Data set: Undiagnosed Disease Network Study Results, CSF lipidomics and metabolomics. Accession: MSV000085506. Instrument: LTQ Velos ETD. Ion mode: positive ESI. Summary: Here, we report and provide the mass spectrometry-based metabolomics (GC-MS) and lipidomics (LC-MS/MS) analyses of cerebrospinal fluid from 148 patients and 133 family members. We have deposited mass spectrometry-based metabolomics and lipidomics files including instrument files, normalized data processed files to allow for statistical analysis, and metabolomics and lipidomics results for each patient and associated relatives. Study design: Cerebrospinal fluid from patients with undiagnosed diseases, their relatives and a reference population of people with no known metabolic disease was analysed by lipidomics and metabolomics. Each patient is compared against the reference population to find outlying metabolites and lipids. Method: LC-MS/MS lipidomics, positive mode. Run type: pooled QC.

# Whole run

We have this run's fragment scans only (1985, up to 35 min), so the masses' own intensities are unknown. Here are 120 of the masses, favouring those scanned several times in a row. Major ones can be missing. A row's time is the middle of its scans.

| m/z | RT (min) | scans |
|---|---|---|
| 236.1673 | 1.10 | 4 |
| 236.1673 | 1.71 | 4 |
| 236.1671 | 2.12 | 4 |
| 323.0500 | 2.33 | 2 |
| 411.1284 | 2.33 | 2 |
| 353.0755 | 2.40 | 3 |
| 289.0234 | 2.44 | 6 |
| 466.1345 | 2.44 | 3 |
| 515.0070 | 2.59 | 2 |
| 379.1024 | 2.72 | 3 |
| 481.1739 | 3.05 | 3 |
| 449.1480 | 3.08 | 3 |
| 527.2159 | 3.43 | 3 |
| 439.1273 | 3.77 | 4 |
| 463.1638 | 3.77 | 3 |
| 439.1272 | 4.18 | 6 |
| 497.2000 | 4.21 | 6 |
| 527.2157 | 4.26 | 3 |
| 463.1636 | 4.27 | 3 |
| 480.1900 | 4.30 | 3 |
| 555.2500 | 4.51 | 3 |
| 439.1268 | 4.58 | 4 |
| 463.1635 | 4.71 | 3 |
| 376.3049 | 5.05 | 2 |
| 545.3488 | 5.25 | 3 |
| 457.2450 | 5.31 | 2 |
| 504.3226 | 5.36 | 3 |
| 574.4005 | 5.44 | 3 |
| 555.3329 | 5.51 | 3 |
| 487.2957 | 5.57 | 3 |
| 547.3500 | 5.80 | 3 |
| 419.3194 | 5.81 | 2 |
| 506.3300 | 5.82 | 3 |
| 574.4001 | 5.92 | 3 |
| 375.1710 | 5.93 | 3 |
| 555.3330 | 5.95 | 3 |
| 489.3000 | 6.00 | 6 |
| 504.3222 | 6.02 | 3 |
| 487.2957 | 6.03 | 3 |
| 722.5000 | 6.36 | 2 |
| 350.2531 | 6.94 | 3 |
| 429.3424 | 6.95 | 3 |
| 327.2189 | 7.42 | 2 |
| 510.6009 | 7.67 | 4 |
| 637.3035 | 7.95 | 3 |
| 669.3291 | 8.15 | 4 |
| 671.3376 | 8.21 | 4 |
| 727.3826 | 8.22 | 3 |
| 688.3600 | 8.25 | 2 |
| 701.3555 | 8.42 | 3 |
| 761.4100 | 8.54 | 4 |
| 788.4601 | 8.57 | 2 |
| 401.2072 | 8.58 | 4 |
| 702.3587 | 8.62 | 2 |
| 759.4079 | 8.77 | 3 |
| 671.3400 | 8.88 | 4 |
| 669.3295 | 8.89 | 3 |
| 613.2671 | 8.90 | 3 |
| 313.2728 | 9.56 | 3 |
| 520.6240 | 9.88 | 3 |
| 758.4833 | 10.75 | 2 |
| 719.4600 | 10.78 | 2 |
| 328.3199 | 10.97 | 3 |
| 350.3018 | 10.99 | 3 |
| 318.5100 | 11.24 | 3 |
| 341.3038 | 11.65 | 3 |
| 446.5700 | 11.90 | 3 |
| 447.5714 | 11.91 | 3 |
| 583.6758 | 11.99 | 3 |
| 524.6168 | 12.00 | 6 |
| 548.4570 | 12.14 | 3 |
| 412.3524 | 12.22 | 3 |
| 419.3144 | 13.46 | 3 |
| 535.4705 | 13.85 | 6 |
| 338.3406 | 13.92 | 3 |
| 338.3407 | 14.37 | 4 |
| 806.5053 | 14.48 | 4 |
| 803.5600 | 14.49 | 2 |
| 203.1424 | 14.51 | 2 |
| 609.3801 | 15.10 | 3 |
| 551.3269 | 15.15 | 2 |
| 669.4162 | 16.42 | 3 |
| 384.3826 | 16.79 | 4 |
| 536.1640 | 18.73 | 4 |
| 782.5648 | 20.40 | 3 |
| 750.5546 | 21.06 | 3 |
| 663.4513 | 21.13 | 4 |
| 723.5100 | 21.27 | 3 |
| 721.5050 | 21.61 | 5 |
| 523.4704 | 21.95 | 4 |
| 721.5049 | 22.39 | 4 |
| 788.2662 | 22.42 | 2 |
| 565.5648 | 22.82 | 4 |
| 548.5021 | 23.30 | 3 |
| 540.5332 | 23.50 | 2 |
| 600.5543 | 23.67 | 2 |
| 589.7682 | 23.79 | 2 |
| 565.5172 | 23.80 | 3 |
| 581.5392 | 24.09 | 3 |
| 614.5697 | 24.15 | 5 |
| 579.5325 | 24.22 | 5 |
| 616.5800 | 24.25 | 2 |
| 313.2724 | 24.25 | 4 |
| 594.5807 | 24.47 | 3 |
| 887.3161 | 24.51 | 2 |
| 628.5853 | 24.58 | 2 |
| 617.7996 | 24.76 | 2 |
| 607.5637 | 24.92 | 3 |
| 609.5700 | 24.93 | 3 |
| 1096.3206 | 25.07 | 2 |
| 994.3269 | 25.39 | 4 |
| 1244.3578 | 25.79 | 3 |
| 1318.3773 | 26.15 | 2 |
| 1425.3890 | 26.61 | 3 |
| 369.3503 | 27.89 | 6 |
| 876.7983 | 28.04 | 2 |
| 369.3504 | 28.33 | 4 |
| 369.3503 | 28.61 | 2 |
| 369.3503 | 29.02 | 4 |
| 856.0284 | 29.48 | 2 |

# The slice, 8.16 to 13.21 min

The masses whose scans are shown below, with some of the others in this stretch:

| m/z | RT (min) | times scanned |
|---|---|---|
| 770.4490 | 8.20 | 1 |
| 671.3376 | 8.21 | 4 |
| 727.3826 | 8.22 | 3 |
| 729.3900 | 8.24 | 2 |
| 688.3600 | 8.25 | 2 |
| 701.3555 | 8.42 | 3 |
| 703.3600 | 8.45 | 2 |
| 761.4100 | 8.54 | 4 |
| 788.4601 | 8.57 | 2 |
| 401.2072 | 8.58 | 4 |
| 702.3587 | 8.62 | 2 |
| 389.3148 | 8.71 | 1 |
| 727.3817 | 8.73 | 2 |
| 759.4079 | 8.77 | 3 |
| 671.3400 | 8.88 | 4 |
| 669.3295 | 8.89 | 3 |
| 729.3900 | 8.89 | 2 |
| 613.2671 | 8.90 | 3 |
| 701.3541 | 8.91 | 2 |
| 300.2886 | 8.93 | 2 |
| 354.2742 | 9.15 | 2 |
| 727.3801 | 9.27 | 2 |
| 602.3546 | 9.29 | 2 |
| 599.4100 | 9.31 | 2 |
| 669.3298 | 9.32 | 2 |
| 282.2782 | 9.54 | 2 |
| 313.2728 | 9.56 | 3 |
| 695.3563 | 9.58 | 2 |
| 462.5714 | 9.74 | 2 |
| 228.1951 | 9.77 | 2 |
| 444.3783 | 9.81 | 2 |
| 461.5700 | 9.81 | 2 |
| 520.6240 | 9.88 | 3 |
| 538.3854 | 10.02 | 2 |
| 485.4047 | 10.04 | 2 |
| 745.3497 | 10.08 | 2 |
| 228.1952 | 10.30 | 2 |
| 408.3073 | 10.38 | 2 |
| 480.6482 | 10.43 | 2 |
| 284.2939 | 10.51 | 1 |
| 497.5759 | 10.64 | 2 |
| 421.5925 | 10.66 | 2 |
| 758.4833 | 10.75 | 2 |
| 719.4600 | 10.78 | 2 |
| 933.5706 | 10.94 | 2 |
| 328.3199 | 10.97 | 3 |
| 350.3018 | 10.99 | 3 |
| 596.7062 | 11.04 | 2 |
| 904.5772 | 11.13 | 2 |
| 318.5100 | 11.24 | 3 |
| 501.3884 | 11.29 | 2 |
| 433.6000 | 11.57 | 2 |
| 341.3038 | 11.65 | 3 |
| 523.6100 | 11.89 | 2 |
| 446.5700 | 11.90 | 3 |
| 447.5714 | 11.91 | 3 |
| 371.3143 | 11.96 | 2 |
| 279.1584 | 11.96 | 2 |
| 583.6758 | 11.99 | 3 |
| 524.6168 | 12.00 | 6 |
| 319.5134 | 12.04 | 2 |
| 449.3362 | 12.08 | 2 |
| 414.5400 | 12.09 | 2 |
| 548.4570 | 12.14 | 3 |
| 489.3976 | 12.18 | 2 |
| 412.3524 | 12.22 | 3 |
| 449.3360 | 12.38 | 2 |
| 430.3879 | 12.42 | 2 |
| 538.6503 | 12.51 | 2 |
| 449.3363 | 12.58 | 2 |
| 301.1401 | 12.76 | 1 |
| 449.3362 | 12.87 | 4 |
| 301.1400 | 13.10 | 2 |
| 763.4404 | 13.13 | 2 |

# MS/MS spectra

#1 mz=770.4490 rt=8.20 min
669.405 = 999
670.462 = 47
Tentative composition C43H64NO11+.
Chance of each structure for C43H63NO11 [M+H]+:
- selamectin, COC1CC(OC2C(C)=CCC3CC(CC4(CCC(C)C(C5CCCCC5)O4)O3)OC(=O)C3C=C(C)C(=NO)C4OCC(=CC=CC2C)C34O)OC(C)C1O, p=0.48
- not listed, p=0.52
Assigned peaks:
- 670.462 C40H64NO7+ (C3O4 lost)

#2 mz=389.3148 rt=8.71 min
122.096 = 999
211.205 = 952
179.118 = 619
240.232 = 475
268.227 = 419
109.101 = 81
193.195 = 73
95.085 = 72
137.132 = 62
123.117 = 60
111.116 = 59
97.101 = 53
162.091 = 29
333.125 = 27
Likely formula C24H40N2O2 ([M+H]+, ion C24H41N2O2+).
Assigned peaks:
- 268.227 C16H30NO2+ (C8H11N lost)
- 240.232 C15H30NO+ (C9H11NO lost)
- 211.205 C14H27O+ (C10H14N2O lost)
- 193.195 C14H25+ (C10H16N2O2 lost)
- 179.118 C10H15N2O+
- 137.132 C10H17+
- 123.117 C9H15+
- 122.096 C8H12N+
- 111.116 C8H15+
- 109.101 C8H13+
- 97.101 C7H13+
- 95.085 C7H11+

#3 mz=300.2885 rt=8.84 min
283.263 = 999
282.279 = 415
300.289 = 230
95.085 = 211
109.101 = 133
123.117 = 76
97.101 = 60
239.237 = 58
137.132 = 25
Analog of Myristoyl Ethanolamide (CCCCCCCCCCCCCC(=O)NCCO); mass difference +28.0313, +C2H4. 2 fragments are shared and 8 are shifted. Formula C18H37NO2, [M+H]+. Reads as C2H4 more (chain two carbons longer, or two methyls). The link is tentative.
Assigned peaks:
- 300.289 precursor
- 283.263 C18H35O2+ (NH3 lost)
- 282.279 C18H36NO+ (H2O lost)
- 239.237 C16H31O+ (C2H7NO lost)
- 137.132 C10H17+
- 123.117 C9H15+
- 109.101 C8H13+
- 97.101 C7H13+
- 95.085 C7H11+

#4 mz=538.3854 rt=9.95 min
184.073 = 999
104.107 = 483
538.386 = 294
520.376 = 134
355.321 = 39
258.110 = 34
LPC 19:0, C27H56NO7P, [M+H]+; lysophosphatidylcholine by its class-specific fragments.
Assigned peaks:
- 538.386 precursor
- 520.376 C27H55NO6P+ (H2O lost)
- 184.073 C5H15NO4P+
- 104.107 C5H14NO+

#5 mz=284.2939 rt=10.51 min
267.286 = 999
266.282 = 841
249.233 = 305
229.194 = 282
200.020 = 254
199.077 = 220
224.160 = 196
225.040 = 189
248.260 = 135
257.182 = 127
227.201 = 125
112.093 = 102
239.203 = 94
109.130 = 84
Tentative composition C18H38NO+.

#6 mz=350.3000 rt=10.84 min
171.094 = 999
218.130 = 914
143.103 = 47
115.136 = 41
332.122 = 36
Ion formula C20H41NNaO2+; adduct and structure open. Another ion of the same compound would help confirm this.

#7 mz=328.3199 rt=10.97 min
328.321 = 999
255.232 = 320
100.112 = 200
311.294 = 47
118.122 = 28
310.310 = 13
Likely formula C20H41NO2 ([M+H]+, ion C20H42NO2+).
Chance of each structure for C20H41NO2 [M+H]+:
- 2-(diethylamino)ethyl tetradecanoate, CCCCCCCCCCCCCC(=O)OCCN(CC)CC, p=0.48
- not listed, p=0.52
Assigned peaks:
- 328.321 precursor
- 311.294 C20H39O2+ (NH3 lost)
- 310.310 C20H40NO+ (H2O lost)
- 255.232 C16H31O2+ (C4H11N lost)
- 118.122 C6H16NO+
- 100.112 C6H14N+

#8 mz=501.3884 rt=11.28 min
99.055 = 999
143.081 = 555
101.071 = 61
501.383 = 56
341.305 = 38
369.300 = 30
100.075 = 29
Fragments with one fitting formula: 101.071 C4H9N2O+, 99.055 C4H7N2O+. Candidate ion formulas, none certain: C27H53N2O6+, score 0.29.

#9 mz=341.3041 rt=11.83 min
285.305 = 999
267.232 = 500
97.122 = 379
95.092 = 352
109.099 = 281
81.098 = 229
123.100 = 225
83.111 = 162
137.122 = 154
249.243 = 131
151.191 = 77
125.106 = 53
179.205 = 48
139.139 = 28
Tentative composition C21H41O3+. A better scan would help confirm this. Much of the strong signal is not assigned to this ion.

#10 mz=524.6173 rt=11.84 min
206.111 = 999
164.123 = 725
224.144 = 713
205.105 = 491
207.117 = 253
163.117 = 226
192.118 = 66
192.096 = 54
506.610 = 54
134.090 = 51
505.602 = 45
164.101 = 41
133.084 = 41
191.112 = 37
Likely inorganic or metal-containing ion. A better scan would help confirm this.

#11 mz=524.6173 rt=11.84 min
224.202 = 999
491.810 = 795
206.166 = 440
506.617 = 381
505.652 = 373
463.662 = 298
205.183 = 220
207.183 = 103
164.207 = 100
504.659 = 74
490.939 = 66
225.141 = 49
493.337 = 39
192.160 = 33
Likely inorganic or metal-containing ion. A better scan would help confirm this.

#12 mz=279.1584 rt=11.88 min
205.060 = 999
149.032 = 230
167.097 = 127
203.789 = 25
Ion formula C16H23O4+; adduct and structure open. A better scan would help confirm this. Much of the strong signal is not assigned to this ion.

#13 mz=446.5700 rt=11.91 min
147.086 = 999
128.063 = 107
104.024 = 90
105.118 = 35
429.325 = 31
Likely siloxane background ion. A better scan would help confirm this.

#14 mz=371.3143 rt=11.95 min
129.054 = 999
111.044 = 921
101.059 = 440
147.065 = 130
[M+H]+ of C22H42O4; best candidate, uncertain: Di(2-ethylhexyl) adipate, CCCCC(CC)COC(=O)CCCCC(=O)OCC(CC)CCCC. Likely class: Fatty Acyls. A better scan would help confirm this.
Chance of each structure for C22H42O4 [M+H]+:
- Di(2-ethylhexyl) adipate, CCCCC(CC)COC(=O)CCCCC(=O)OCC(CC)CCCC, p=0.50
- Dioctyl adipate, CCCCCCCCOC(=O)CCCCC(=O)OCCCCCCCC, p=0.08
- not listed, p=0.42
Assigned peaks:
- 147.065 C6H11O4+
- 129.054 C6H9O3+
- 111.044 C6H7O2+
- 101.059 C5H9O2+

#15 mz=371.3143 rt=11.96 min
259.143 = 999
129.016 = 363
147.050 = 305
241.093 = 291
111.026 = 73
Ion formula C22H43O4+; adduct and structure open. A better scan would help confirm this. Much of the strong signal is not assigned to this ion.

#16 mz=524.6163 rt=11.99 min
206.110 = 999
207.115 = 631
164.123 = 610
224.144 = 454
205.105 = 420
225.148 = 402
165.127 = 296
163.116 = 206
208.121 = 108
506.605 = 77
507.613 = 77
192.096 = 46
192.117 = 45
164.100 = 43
Likely inorganic or metal-containing ion. A better scan would help confirm this.

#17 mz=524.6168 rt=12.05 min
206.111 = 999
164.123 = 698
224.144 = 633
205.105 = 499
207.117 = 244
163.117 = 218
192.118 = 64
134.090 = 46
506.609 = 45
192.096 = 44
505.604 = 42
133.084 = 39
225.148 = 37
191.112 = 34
Likely inorganic or metal-containing ion. A better scan would help confirm this.

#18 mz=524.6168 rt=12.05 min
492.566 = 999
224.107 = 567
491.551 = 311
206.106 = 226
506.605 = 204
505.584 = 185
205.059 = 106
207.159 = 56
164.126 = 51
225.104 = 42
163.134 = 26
Likely inorganic or metal-containing ion. A better scan would help confirm this.

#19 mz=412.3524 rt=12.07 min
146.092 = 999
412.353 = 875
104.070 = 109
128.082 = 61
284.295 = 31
Likely formula C23H45N3O3 ([M+H]+, ion C23H46N3O3+).
Chance of each structure for C23H45N3O3 [M+H]+:
- CCCCCCCCCCCCCCCCCC(=O)NC(=N)N(C)CC(=O)OC (in silico), p=0.13
- CCCCCCCCCCCCCCCCCC(=O)N(CCCC(=O)O)C(=N)N (in silico), p=0.03
- not listed, p=0.84
Assigned peaks:
- 412.353 precursor
- 146.092 C5H12N3O2+
- 128.082 C5H10N3O+
- 104.070 C4H10NO2+

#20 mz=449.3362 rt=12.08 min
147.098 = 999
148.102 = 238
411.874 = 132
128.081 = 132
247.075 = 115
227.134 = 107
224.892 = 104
Tentative composition C26H45N2O4+. A better scan would help confirm this. Much of the strong signal is not assigned to this ion.

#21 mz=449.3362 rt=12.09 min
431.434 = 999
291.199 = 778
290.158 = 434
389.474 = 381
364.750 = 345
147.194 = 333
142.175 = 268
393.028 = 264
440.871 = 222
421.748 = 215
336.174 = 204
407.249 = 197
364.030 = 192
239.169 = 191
Tentative composition C26H45N2O4+. A better scan would help confirm this. Much of the strong signal is not assigned to this ion.

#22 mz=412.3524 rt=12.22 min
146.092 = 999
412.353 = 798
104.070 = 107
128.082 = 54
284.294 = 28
Likely formula C23H45N3O3 ([M+H]+, ion C23H46N3O3+).
Chance of each structure for C23H45N3O3 [M+H]+:
- CCCCCCCCCCCCCCCCCC(=O)NC(=N)N(C)CC(=O)OC (in silico), p=0.13
- CCCCCCCCCCCCCCCCCC(=O)N(CCCC(=O)O)C(=N)N (in silico), p=0.03
- not listed, p=0.84
Assigned peaks:
- 412.353 precursor
- 146.092 C5H12N3O2+
- 128.082 C5H10N3O+
- 104.070 C4H10NO2+

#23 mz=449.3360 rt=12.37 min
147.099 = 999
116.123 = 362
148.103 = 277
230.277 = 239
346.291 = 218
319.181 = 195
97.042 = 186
Tentative composition C26H45N2O4+. A better scan would help confirm this. Much of the strong signal is not assigned to this ion.

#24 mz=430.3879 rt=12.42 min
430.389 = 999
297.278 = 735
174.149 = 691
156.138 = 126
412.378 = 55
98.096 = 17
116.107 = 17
Likely formula C25H51NO4 ([M+H]+, ion C25H52NO4+). Likely class: Fatty Acyls.
Chance of each structure for C25H51NO4 [M+H]+:
- CCCCCCCCCCCCCCCC(=O)OC(C)CN(CC(C)O)CC(C)O (in silico), p=0.17
- not listed, p=0.83
Assigned peaks:
- 430.389 precursor
- 412.378 C25H50NO3+ (H2O lost)
- 297.278 C19H37O2+ (C6H15NO2 lost)
- 174.149 C9H20NO2+
- 156.138 C9H18NO+

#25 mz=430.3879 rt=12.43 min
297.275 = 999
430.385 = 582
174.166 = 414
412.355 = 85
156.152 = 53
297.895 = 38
Ion formula C25H52NO4+; adduct and structure open. A better scan would help confirm this. Much of the strong signal is not assigned to this ion.

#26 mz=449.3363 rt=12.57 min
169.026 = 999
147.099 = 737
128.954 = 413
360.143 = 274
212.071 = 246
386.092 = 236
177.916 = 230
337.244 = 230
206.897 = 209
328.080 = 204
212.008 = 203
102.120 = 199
Tentative composition C26H45N2O4+. A better scan would help confirm this. Much of the strong signal is not assigned to this ion.

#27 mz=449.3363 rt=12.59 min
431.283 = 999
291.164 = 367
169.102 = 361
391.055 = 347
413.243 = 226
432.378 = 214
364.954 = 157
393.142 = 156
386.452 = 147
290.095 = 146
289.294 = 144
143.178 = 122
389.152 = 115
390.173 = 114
Tentative composition C26H45N2O4+. A better scan would help confirm this. Much of the strong signal is not assigned to this ion.

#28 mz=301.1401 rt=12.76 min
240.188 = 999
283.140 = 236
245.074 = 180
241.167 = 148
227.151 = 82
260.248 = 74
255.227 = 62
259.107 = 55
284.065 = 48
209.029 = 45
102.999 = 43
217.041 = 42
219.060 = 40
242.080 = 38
Tentative composition C16H22NaO4+. A better scan would help confirm this.

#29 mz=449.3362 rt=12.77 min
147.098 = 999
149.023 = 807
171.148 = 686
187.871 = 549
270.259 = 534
Tentative composition C26H45N2O4+. A better scan would help confirm this.

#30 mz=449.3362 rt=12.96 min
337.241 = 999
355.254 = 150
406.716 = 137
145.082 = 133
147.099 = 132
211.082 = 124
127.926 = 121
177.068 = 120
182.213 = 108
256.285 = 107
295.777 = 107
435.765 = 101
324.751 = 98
Tentative composition C26H45N2O4+. A better scan would help confirm this.

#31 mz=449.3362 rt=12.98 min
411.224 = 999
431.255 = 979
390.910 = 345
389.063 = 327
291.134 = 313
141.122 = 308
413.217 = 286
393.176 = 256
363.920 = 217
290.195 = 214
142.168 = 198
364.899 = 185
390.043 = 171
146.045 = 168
Tentative composition C26H45N2O4+. A better scan would help confirm this. Much of the strong signal is not assigned to this ion.

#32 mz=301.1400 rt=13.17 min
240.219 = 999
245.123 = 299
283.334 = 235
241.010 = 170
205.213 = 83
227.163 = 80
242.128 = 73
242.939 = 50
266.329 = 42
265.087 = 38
Tentative composition C16H22NaO4+. Another ion of the same compound would help confirm this.

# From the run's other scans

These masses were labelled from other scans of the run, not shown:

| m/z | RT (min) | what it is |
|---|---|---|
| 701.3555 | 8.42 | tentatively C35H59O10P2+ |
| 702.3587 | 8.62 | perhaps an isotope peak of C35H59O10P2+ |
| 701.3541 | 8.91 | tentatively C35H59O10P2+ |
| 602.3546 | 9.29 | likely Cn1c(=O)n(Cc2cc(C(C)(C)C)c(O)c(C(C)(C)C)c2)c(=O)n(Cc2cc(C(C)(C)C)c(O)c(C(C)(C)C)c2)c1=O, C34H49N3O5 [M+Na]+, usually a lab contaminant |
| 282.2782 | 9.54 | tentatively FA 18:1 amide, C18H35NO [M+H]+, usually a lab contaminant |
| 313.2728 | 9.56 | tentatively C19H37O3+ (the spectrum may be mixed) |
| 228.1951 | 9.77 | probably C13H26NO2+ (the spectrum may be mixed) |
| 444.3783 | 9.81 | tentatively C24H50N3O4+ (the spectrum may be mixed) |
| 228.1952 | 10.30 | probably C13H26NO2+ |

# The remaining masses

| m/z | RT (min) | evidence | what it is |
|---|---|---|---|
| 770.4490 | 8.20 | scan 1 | tentatively C43H64NO11+ |
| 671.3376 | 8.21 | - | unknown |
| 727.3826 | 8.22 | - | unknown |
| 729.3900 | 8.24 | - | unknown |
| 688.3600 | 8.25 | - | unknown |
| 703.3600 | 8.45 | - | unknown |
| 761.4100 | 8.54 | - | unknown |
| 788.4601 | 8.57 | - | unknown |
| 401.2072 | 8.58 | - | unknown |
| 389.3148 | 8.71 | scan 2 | probably C24H40N2O2 [M+H]+ |
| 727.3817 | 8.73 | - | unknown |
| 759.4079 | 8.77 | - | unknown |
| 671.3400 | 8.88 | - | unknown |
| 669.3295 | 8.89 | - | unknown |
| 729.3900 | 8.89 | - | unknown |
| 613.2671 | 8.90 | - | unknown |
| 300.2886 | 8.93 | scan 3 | probably C18H37NO2 [M+H]+ |
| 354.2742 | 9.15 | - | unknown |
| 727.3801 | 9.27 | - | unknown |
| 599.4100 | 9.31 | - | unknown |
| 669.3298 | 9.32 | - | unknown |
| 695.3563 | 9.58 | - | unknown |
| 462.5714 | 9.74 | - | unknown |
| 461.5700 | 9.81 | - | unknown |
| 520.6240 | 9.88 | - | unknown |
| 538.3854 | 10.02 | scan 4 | LPC 19:0, C27H56NO7P [M+H]+ |
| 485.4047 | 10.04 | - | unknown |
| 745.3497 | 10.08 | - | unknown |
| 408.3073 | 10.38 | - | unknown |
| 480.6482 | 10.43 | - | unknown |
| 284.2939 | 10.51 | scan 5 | tentatively C18H38NO+ |
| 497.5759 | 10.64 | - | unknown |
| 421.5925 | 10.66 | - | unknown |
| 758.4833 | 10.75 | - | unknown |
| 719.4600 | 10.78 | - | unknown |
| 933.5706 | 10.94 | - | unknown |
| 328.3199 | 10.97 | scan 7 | probably C20H41NO2 [M+H]+ |
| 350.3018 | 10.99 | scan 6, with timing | probably [M+Na]+ of the molecule that gives 328.3199 (C20H41NO2) |
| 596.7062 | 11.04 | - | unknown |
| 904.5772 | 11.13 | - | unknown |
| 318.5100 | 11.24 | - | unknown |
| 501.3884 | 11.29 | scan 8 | unknown |
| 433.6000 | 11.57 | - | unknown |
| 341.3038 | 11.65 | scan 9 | tentatively C21H41O3+ (the spectrum may be mixed) |
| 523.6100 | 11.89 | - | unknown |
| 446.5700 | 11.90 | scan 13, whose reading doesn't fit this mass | unknown |
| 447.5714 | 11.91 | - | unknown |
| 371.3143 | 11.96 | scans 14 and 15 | tentatively Di(2-ethylhexyl) adipate, C22H42O4 [M+H]+, usually a lab contaminant |
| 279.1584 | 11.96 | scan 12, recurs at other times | probably C16H23O4+ (the spectrum may be mixed) (perhaps background, or a peak's tail) |
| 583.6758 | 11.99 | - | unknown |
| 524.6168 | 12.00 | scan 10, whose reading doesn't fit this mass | unknown |
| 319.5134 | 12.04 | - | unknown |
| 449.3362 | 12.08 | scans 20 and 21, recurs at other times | tentatively C26H45N2O4+ (the spectrum may be mixed) (perhaps background, or a peak's tail) |
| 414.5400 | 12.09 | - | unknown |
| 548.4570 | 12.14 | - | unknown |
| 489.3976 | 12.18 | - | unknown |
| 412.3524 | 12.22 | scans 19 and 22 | probably C23H45N3O3 [M+H]+ |
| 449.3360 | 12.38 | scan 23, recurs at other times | tentatively C26H45N2O4+ (the spectrum may be mixed) (perhaps background, or a peak's tail) |
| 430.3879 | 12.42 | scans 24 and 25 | probably C25H51NO4 [M+H]+ |
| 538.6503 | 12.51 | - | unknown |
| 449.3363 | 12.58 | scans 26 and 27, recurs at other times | tentatively C26H45N2O4+ (the spectrum may be mixed) (perhaps background, or a peak's tail) |
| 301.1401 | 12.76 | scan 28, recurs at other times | tentatively C16H22NaO4+ (perhaps background, or a peak's tail) |
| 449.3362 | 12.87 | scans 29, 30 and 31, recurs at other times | tentatively C26H45N2O4+ (perhaps background, or a peak's tail) |
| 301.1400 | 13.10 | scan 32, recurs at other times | tentatively C16H22NaO4+ (perhaps background, or a peak's tail) |
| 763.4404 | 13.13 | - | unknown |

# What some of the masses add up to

- At 10.97 min, 2 masses probably come from one molecule, C20H41NO2: 328.3199 [M+H]+ and 350.3018 [M+Na]+.